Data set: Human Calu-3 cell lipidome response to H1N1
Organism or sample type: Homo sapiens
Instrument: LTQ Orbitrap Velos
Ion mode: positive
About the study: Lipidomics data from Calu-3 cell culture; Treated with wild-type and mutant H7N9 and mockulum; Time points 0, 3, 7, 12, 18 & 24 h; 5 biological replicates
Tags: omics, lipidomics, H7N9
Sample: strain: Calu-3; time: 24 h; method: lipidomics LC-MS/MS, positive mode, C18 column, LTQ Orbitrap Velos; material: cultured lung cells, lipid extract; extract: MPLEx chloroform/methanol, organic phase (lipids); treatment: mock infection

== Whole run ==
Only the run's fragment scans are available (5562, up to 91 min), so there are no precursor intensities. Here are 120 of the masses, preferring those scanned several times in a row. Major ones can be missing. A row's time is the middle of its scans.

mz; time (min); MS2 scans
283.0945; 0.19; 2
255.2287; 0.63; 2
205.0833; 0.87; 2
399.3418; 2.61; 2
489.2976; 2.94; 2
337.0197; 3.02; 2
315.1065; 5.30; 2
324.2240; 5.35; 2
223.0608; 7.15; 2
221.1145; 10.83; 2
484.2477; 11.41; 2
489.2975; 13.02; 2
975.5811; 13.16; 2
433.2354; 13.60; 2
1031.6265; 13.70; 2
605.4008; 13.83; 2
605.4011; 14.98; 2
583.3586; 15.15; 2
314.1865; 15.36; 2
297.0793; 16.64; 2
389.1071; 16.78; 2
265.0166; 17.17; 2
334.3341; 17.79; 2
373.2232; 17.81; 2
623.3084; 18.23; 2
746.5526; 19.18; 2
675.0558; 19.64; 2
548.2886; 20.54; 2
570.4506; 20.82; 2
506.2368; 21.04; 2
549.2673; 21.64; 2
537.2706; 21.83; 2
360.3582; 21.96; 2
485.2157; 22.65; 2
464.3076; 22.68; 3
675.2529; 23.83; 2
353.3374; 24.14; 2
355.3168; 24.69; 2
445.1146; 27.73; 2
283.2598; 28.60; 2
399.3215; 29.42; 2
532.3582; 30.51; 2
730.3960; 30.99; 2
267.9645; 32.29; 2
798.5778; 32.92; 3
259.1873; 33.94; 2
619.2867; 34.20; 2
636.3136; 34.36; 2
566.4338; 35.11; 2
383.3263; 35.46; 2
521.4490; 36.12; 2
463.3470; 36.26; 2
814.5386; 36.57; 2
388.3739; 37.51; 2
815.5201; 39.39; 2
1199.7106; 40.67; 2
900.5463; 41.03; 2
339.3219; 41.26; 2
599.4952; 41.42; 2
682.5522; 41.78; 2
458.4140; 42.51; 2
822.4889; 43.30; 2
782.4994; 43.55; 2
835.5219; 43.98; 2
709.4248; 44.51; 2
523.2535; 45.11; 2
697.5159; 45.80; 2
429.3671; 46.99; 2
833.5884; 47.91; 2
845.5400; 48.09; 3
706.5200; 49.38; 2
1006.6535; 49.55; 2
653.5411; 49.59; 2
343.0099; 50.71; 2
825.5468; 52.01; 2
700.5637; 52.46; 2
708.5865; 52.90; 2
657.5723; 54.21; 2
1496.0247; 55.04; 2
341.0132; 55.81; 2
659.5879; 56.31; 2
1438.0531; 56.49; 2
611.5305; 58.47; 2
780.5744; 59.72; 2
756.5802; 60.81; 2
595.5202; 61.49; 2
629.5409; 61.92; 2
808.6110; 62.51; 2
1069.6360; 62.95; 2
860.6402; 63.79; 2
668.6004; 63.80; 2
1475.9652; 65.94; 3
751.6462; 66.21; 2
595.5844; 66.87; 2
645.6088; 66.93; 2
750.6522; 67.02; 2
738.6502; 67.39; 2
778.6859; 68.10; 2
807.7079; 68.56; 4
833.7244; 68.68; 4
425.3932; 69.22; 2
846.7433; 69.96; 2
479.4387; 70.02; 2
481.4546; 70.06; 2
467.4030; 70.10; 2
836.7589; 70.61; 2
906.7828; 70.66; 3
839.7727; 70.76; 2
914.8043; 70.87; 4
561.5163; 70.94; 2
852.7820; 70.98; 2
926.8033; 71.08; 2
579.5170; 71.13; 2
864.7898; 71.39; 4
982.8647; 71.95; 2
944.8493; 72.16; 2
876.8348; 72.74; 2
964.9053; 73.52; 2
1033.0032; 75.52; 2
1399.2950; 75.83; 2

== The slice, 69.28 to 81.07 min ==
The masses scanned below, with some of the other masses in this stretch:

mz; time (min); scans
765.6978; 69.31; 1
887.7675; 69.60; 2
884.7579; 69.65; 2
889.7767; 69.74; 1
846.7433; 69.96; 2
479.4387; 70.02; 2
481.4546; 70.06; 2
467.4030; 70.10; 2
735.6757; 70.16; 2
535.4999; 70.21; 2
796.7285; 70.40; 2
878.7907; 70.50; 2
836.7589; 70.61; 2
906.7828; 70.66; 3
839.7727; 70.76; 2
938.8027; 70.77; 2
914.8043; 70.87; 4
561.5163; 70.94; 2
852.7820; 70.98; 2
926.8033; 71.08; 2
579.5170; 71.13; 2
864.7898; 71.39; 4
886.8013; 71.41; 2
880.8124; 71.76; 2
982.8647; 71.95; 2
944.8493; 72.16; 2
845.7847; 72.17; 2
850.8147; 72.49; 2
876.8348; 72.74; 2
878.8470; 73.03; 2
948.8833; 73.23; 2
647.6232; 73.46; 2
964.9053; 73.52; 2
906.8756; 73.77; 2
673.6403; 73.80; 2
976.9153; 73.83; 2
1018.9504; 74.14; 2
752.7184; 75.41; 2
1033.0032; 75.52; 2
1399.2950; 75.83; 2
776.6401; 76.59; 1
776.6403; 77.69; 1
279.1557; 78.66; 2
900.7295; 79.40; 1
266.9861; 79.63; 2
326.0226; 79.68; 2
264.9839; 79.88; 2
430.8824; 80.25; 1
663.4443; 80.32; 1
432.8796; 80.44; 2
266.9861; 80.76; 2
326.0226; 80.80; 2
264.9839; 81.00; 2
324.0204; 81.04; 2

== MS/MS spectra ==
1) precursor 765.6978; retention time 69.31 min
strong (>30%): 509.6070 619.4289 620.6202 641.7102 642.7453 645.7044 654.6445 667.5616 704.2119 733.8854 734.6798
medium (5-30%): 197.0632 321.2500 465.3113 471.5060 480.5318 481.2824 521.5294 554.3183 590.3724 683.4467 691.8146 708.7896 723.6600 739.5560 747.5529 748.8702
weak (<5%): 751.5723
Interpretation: Tentative composition C48H93O6+. Another ion of the same compound would help confirm this.

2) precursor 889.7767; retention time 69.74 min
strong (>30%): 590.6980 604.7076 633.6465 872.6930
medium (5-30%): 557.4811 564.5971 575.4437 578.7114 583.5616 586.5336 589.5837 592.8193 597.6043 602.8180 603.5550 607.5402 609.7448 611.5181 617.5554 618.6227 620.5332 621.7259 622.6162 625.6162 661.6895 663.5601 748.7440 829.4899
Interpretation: Tentative composition C51H106N2O7P+. A better scan would help confirm this.

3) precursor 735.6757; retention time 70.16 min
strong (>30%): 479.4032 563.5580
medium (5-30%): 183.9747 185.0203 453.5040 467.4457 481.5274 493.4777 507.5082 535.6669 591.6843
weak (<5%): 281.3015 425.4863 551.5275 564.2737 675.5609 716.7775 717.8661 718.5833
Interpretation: Tentative composition C47H92O3P+. A better scan would help confirm this.

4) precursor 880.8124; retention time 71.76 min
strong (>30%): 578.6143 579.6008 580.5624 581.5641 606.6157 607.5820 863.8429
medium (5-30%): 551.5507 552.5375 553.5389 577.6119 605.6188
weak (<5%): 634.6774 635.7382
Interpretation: Tentative composition C55H108NO6+. The selected precursor is its M+2 isotope peak.

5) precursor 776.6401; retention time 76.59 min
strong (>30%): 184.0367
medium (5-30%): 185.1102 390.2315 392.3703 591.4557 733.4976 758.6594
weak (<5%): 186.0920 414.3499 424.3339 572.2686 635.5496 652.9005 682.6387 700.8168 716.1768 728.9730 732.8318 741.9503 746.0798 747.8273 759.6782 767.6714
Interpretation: Tentative composition C47H86NO7+.
Peak formulas, by exact mass: 186.0920 = C12H12NO+ | 184.0367 = C8H8O5+•

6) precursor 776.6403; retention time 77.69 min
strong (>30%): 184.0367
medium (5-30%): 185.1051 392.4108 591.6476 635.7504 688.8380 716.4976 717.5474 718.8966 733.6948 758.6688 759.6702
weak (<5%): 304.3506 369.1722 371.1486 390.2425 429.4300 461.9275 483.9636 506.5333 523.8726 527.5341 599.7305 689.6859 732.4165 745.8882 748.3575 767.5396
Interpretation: Tentative composition C47H86NO7+.
Peak formulas, by exact mass: 184.0367 = C8H8O5+•

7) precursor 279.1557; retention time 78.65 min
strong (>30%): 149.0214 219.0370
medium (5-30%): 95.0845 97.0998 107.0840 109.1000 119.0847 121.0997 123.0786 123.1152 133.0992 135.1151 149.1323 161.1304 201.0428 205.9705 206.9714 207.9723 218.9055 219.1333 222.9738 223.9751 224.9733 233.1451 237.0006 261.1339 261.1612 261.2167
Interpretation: Losses from the precursor: C2H4O2 to 219.1333. Low-mass fragments fit 149.1323 C11H17+.

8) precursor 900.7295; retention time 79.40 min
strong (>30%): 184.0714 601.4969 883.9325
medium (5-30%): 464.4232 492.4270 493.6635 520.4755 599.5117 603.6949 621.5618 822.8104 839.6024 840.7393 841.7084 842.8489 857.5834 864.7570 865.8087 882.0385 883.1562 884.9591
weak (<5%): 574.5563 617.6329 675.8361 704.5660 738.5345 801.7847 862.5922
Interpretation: Tentative composition C52H101NO8P+. The selected precursor is its M+2 isotope peak.

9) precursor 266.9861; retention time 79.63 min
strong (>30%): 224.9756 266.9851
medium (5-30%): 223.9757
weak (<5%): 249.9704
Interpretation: Reads as inorganic or metal-containing ion.

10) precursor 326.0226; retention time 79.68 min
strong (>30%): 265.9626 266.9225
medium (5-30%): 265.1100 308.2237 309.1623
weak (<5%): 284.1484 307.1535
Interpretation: Reads as inorganic or metal-containing ion. A better scan would help confirm this.

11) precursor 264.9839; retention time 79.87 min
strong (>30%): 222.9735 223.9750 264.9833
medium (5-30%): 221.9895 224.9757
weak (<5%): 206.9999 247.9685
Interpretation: Reads as inorganic or metal-containing ion.

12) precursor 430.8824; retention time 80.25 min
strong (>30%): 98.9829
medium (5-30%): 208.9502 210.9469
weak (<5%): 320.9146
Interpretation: Reads as inorganic or metal-containing ion.

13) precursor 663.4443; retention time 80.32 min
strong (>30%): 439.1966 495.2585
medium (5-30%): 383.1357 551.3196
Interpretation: Tentative formulas, best first: C38H63O9+, score 0.18.

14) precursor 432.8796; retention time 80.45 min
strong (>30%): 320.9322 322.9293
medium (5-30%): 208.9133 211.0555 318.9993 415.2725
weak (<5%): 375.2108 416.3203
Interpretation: Reads as inorganic or metal-containing ion.

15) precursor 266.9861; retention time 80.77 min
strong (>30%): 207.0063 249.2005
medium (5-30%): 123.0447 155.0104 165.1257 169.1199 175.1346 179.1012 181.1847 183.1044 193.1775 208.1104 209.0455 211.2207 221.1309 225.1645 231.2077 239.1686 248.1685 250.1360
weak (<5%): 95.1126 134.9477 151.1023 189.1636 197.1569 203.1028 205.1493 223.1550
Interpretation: Reads as inorganic or metal-containing ion. A better scan would help confirm this.

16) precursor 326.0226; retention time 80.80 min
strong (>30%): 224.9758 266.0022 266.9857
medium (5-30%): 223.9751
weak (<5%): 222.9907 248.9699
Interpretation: Reads as inorganic or metal-containing ion.

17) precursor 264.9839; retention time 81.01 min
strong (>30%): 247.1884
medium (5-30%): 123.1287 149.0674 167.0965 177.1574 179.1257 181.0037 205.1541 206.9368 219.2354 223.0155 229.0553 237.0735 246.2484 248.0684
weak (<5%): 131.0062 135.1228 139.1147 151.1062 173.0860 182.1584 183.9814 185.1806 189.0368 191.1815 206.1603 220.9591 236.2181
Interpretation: Reads as inorganic or metal-containing ion. A better scan would help confirm this.

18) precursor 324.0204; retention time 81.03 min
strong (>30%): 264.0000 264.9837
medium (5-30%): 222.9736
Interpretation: Reads as inorganic or metal-containing ion. A better scan would help confirm this.

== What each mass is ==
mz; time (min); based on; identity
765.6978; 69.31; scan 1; tentatively C48H93O6+
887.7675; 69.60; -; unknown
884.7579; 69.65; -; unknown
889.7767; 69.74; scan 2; tentatively C51H106N2O7P+
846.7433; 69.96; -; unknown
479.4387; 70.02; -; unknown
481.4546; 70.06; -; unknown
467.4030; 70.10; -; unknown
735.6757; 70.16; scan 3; tentatively C47H92O3P+
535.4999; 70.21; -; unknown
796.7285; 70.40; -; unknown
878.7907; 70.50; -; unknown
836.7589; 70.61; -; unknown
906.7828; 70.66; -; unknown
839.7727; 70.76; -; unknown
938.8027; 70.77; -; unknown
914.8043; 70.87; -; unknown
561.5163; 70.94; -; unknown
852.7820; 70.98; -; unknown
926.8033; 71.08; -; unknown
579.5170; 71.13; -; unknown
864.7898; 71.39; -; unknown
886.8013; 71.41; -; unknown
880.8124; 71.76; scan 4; perhaps an isotope peak of C55H108NO6+
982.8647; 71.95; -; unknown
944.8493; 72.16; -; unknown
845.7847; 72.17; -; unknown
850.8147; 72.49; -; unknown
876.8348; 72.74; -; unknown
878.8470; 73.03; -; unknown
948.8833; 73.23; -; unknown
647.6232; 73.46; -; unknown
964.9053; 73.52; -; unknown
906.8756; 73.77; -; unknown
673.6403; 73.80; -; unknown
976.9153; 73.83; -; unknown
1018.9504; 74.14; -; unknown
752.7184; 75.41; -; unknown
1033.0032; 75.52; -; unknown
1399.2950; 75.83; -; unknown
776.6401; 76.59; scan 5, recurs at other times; tentatively C47H86NO7+ (perhaps background, or a peak's tail)
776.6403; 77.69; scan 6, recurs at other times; tentatively C47H86NO7+ (perhaps background, or a peak's tail)
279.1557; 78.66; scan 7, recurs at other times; unknown (perhaps background, or a peak's tail)
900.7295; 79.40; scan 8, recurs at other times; perhaps an isotope peak of C52H101NO8P+ (perhaps background, or a peak's tail)
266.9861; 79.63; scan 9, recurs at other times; probably an inorganic or metal-containing ion (perhaps background, or a peak's tail)
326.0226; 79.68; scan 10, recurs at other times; probably an inorganic or metal-containing ion (perhaps background, or a peak's tail)
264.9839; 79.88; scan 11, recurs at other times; probably an inorganic or metal-containing ion (perhaps background, or a peak's tail)
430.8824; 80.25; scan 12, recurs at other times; probably an inorganic or metal-containing ion (perhaps background, or a peak's tail)
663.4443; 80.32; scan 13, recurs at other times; unknown (perhaps background, or a peak's tail)
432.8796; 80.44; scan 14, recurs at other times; probably an inorganic or metal-containing ion (perhaps background, or a peak's tail)
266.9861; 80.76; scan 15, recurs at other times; probably an inorganic or metal-containing ion (perhaps background, or a peak's tail)
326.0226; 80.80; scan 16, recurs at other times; probably an inorganic or metal-containing ion (perhaps background, or a peak's tail)
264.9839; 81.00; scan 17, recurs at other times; probably an inorganic or metal-containing ion (perhaps background, or a peak's tail)
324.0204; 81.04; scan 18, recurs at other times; probably an inorganic or metal-containing ion (perhaps background, or a peak's tail)